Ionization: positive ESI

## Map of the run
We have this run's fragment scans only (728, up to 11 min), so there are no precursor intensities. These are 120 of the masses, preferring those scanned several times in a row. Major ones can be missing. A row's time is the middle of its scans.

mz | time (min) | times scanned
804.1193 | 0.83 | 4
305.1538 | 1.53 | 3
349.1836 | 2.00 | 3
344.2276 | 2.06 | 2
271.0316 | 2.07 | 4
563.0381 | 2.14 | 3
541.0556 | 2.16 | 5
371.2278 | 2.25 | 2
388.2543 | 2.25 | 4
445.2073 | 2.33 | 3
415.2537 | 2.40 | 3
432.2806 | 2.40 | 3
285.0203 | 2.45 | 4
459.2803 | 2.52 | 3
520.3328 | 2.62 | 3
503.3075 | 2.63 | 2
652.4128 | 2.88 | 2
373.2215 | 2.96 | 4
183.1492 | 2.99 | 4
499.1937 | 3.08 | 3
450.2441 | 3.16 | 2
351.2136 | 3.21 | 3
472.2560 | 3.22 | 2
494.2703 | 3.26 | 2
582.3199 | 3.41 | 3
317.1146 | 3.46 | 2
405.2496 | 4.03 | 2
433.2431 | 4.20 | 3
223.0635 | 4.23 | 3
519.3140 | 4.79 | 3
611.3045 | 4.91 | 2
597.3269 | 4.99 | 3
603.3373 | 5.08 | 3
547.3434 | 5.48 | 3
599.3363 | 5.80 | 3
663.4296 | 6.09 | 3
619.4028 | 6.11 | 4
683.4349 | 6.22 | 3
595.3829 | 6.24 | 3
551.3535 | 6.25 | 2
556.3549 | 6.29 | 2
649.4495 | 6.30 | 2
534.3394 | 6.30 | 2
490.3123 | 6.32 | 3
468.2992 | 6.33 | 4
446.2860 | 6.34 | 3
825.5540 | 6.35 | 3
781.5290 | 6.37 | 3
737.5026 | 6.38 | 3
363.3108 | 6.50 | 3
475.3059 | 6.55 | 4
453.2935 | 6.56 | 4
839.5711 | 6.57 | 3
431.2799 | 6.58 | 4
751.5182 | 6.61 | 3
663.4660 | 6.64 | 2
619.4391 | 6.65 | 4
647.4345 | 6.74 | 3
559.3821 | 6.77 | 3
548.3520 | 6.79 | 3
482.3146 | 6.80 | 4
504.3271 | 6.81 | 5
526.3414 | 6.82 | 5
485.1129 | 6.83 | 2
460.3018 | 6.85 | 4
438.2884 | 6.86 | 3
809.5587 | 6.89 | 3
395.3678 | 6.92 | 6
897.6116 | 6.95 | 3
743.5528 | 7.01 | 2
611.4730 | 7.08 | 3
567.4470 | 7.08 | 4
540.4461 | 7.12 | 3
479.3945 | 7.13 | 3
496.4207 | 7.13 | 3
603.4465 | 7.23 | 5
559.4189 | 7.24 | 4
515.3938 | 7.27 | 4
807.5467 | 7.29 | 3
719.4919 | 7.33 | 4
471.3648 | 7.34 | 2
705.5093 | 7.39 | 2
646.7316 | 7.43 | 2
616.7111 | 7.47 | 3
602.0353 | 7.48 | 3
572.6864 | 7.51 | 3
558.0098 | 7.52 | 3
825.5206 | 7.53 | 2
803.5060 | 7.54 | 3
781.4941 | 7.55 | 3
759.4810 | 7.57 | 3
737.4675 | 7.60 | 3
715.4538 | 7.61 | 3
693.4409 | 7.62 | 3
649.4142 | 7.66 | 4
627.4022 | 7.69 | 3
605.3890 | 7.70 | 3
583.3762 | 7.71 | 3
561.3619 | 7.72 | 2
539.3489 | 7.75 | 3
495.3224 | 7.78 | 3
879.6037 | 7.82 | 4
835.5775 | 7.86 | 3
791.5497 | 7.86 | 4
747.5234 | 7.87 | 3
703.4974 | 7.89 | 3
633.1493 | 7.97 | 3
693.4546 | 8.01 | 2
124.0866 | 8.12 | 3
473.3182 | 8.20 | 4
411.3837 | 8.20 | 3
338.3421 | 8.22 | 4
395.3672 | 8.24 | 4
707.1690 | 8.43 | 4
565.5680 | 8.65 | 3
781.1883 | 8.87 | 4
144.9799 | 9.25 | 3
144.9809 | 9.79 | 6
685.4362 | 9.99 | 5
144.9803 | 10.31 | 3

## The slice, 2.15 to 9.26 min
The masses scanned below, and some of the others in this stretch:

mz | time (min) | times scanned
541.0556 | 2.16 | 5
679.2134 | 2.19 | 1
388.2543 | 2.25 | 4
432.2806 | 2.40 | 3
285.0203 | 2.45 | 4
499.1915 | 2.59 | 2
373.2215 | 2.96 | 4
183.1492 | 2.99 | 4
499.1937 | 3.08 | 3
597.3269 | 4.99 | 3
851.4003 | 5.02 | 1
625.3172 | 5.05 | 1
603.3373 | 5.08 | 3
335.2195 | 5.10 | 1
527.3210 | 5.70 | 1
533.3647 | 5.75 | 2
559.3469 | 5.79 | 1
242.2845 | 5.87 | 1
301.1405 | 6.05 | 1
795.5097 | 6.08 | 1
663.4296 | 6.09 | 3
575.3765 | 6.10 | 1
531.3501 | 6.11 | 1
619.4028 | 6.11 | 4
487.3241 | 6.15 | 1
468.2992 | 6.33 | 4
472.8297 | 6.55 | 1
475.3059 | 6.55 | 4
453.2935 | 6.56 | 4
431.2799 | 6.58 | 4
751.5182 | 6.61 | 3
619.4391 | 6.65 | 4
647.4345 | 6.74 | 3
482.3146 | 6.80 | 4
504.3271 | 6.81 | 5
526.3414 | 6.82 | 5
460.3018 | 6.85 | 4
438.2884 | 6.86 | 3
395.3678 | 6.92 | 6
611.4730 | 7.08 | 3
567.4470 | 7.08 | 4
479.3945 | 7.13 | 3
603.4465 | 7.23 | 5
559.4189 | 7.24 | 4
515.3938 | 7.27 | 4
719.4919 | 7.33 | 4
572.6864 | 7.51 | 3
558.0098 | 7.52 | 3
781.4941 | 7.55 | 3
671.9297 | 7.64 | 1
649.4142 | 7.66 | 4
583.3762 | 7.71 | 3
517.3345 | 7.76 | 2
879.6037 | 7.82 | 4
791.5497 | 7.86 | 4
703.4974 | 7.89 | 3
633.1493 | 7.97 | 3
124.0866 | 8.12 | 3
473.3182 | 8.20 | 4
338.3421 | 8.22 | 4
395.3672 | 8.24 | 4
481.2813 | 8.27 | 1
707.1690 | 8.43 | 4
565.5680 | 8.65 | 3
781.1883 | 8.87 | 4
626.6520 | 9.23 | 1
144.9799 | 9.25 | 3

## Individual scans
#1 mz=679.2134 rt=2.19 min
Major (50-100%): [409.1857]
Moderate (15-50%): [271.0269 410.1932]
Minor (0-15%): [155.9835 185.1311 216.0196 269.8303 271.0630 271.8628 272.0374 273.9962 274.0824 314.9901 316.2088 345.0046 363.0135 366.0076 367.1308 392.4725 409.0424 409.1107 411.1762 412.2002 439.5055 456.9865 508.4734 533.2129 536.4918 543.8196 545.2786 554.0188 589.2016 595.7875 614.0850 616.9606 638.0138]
Tentative formulas, best first: C26H41N4O13P2+ 0.21.

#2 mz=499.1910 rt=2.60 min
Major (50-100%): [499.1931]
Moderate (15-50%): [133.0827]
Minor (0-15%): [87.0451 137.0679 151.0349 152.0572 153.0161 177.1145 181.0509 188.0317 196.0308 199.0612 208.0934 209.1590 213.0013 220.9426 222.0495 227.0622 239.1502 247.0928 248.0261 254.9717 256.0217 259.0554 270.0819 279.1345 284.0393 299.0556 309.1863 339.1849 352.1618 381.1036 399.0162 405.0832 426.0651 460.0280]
Ion formula probably C25H32NaO9+. A better scan would help confirm this.

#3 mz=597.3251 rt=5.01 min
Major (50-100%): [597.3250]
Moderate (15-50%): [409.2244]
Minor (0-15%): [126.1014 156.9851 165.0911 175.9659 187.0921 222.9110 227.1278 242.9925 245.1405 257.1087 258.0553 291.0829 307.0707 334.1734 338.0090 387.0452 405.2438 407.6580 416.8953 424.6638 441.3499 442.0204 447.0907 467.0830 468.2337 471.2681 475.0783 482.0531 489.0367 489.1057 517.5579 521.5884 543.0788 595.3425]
The ion is C29H50NaO11+. A better scan would help confirm this.

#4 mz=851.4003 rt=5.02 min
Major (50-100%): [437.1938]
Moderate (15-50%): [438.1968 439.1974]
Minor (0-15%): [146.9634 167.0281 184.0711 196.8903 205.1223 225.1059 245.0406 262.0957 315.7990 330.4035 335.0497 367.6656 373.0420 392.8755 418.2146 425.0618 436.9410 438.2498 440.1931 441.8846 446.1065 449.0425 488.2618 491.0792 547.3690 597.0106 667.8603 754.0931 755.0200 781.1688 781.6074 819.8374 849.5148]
Ion formula probably C48H60NaO12+. A better scan would help confirm this.

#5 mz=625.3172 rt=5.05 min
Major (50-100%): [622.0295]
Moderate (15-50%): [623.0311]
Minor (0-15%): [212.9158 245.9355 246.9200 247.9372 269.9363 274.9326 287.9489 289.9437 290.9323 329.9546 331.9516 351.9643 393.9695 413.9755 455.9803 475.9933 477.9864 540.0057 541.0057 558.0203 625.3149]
Ion formula probably C30H50NaO12+. Another ion of the same compound would help confirm this. Much of the strong signal is not assigned to this ion.

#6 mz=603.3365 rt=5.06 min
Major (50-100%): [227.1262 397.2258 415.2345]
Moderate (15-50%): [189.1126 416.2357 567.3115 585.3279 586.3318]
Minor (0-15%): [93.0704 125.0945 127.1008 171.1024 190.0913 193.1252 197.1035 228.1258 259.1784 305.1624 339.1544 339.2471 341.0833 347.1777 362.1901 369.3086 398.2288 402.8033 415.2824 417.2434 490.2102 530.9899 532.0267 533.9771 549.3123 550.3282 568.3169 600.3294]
The ion is C30H51O12+. Another ion of the same compound would help confirm this.

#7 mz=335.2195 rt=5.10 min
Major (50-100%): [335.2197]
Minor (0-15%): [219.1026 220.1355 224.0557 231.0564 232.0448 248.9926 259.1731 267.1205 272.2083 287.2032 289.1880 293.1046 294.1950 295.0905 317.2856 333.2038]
Ion formula probably C18H32NaO4+. A better scan would help confirm this.

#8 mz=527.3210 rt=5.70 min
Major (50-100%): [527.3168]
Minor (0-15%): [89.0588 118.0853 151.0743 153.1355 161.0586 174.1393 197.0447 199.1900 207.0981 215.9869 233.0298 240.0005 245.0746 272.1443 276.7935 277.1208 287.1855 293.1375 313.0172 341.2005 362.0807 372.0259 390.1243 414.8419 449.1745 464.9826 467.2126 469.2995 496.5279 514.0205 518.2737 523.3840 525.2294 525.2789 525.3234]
Ion formula probably C26H48NaO9+. Another ion of the same compound would help confirm this.

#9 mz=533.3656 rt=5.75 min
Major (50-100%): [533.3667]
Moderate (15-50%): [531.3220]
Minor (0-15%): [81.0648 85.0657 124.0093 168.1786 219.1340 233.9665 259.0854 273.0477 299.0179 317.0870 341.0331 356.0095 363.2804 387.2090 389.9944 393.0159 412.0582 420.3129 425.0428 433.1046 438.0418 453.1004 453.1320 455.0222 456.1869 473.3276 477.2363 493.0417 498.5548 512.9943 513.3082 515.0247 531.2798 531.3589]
Ion formula probably C26H54NaO9+. Another ion of the same compound would help confirm this.

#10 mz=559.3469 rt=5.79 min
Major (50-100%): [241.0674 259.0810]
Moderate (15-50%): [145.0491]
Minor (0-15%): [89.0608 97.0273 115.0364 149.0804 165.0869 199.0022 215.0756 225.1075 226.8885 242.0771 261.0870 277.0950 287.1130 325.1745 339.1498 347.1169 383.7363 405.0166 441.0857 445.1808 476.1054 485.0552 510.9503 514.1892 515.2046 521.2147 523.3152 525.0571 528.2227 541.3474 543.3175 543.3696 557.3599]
The ion is C29H51O10+. A better scan would help confirm this.
Annotated peaks: 97.0273 C5H5O2+; 145.0491 C6H9O4+; 149.0804 C6H13O4+; 215.0756 C6H15O8+; 259.0810 C11H15O7+; 287.1130 C13H19O7+; 543.3175 C28H47O10+ (loss of CH4)

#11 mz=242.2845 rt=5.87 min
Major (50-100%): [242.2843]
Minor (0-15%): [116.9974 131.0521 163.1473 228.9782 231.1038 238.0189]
Ion formula probably C16H36N+.

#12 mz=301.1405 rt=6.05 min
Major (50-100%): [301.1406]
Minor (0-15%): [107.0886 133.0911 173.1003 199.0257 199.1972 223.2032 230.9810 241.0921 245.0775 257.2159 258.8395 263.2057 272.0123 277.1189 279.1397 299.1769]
Ion formula probably C16H22NaO4+. A better scan would help confirm this.

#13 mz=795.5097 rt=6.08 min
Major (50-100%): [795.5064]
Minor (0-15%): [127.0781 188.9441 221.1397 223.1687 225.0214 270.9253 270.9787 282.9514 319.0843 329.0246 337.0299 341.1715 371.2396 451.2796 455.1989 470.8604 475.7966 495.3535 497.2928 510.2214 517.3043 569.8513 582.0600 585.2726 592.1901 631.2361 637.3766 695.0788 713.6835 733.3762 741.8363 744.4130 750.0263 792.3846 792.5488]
Ion formula probably C38H76NaO15+. Another ion of the same compound would help confirm this.

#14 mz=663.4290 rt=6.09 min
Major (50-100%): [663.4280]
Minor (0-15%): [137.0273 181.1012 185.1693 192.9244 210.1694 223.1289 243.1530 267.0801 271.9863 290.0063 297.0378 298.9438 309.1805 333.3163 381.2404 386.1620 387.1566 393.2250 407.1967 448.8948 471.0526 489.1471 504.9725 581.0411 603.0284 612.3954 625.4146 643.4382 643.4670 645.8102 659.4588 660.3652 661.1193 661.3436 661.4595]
Ion formula probably C32H64NaO12+. Another ion of the same compound would help confirm this.

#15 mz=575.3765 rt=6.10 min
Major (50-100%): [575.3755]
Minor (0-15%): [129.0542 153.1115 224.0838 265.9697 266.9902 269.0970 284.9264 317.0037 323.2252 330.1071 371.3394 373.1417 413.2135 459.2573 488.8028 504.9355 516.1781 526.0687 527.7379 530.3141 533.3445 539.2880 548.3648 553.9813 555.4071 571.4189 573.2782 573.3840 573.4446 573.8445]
Ion formula probably C28H56NaO10+. A better scan would help confirm this.

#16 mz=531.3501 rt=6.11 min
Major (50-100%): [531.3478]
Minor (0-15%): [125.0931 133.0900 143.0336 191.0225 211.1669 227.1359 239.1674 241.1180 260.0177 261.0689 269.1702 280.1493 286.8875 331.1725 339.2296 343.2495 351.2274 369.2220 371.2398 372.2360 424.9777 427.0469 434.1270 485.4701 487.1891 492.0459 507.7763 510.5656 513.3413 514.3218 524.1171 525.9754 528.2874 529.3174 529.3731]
The ion is C26H52NaO9+. Another ion of the same compound would help confirm this.

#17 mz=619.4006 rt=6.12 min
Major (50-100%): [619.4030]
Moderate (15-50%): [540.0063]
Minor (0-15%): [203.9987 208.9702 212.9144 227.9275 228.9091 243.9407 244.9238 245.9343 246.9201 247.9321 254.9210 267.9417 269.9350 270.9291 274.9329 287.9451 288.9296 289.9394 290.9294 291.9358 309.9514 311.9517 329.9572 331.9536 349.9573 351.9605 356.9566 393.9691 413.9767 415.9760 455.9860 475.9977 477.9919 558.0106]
Ion formula probably C30H60NaO11+. A better scan would help confirm this.

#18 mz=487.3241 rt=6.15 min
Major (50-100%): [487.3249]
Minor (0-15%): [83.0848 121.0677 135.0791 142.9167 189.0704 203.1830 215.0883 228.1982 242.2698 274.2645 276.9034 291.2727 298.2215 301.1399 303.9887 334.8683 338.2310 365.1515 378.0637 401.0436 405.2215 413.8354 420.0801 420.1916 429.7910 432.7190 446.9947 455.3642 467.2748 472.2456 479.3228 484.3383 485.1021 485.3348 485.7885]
Ion formula probably C24H48NaO8+. Another ion of the same compound would help confirm this.

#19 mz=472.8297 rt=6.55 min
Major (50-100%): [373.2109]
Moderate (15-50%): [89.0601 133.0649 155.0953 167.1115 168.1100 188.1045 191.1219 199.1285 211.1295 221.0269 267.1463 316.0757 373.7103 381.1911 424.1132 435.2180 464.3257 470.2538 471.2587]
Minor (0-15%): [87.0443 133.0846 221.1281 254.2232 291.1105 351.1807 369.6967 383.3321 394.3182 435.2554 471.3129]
Small ions: 89.0601 C4H9O2+, 87.0443 C4H7O2+. Commonly read as 89.0601 (polyethylene glycol unit), though other structures fit.

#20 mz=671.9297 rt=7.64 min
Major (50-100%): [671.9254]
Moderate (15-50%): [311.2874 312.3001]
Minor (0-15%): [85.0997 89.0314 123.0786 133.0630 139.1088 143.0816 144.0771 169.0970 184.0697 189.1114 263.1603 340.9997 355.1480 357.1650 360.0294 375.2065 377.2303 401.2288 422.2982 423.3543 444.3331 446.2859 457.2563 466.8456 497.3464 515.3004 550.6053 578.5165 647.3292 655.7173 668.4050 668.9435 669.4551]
Small ions: 169.0970 C8H13N2O2+, 143.0816 C6H11N2O2+.

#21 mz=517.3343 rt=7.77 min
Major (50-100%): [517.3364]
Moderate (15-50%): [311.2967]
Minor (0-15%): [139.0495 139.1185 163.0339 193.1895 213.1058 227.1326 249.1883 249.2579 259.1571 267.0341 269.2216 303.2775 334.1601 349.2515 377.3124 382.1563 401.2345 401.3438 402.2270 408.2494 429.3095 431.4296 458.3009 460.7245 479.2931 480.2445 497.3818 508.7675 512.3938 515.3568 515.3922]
Ion formula probably C27H49O9+. A better scan would help confirm this.

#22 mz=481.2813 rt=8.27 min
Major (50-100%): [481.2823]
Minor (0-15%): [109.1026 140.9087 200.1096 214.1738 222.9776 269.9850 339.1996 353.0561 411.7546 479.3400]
Ion formula probably C28H43NaO3P+. Another ion of the same compound would help confirm this.

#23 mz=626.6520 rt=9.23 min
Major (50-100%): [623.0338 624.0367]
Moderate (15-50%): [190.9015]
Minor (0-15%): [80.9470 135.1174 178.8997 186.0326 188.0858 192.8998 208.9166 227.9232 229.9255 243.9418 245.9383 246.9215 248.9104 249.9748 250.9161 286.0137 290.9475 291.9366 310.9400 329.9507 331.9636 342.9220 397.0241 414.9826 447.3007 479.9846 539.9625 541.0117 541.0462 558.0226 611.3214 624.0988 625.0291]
Likely inorganic or metal-containing ion.

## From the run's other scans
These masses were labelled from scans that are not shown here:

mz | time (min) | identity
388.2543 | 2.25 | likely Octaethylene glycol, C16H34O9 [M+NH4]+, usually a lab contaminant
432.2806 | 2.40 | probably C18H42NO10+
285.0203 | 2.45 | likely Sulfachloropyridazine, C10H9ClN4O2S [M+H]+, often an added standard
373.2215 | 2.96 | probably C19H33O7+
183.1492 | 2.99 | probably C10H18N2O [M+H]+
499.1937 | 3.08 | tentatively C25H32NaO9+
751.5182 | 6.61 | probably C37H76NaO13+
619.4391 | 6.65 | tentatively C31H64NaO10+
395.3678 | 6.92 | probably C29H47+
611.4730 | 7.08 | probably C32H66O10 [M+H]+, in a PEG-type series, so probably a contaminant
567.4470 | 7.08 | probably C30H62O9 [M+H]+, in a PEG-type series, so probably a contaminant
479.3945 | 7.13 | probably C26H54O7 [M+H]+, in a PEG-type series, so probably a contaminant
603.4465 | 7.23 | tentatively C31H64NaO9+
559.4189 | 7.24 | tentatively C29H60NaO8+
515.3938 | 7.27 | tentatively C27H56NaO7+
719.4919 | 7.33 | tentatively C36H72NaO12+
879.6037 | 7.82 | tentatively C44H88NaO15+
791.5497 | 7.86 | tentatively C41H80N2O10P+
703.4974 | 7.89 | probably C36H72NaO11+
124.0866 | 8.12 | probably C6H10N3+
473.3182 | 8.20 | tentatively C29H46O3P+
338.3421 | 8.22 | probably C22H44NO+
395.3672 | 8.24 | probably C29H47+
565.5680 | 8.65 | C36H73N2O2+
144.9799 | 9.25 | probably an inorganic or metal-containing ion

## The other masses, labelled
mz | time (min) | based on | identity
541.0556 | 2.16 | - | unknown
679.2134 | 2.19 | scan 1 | unknown
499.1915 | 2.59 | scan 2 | tentatively C25H32NaO9+
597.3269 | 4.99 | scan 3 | probably C29H50NaO11+
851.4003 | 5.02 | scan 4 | tentatively C48H60NaO12+
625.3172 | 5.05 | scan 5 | tentatively C30H50NaO12+ (the spectrum may be mixed)
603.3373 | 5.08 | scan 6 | probably C30H51O12+
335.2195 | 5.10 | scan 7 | tentatively C18H32NaO4+
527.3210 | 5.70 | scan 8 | tentatively C26H48NaO9+
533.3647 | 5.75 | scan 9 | tentatively C26H54NaO9+
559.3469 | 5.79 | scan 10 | probably C29H51O10+
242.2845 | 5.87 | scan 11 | tentatively C16H36N+
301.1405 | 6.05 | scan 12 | tentatively C16H22NaO4+
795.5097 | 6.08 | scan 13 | tentatively C38H76NaO15+
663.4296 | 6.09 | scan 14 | tentatively C32H64NaO12+, in a PEG-type series, so probably a contaminant
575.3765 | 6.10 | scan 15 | tentatively C28H56NaO10+, in a PEG-type series, so probably a contaminant
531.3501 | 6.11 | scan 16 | probably C26H52NaO9+, in a PEG-type series, so probably a contaminant
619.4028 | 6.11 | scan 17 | tentatively C30H60NaO11+, in a PEG-type series, so probably a contaminant
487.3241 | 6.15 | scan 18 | tentatively C24H48NaO8+, in a PEG-type series, so probably a contaminant
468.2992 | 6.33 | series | likely a PEG-type polymer or detergent, one of a series 44.026 Da apart in neutral mass
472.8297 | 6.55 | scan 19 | unknown
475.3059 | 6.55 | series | likely a PEG-type polymer or detergent, one of a series 44.026 Da apart in neutral mass
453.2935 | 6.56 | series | likely a PEG-type polymer or detergent, one of a series 44.026 Da apart in neutral mass
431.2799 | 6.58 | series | likely a PEG-type polymer or detergent, one of a series 44.026 Da apart in neutral mass
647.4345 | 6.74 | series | likely a PEG-type polymer or detergent, one of a series 44.026 Da apart in neutral mass
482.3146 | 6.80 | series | likely a PEG-type polymer or detergent, one of a series 44.026 Da apart in neutral mass
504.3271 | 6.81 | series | likely a PEG-type polymer or detergent, one of a series 44.026 Da apart in neutral mass
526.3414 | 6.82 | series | likely a PEG-type polymer or detergent, one of a series 44.026 Da apart in neutral mass
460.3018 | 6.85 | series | likely a PEG-type polymer or detergent, one of a series 44.026 Da apart in neutral mass
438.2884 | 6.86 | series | likely a PEG-type polymer or detergent, one of a series 44.026 Da apart in neutral mass
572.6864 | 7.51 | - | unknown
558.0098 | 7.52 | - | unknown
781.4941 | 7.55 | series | likely a PEG-type polymer or detergent, one of a series 44.026 Da apart in neutral mass
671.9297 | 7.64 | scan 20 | unknown
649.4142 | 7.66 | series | likely a PEG-type polymer or detergent, one of a series 44.026 Da apart in neutral mass
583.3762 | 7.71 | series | likely a PEG-type polymer or detergent, one of a series 44.026 Da apart in neutral mass
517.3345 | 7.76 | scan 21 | tentatively C27H49O9+, in a PEG-type series, so probably a contaminant
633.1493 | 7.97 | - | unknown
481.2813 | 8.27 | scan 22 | tentatively C28H43NaO3P+
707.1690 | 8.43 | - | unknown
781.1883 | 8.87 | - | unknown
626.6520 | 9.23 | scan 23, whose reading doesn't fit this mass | unknown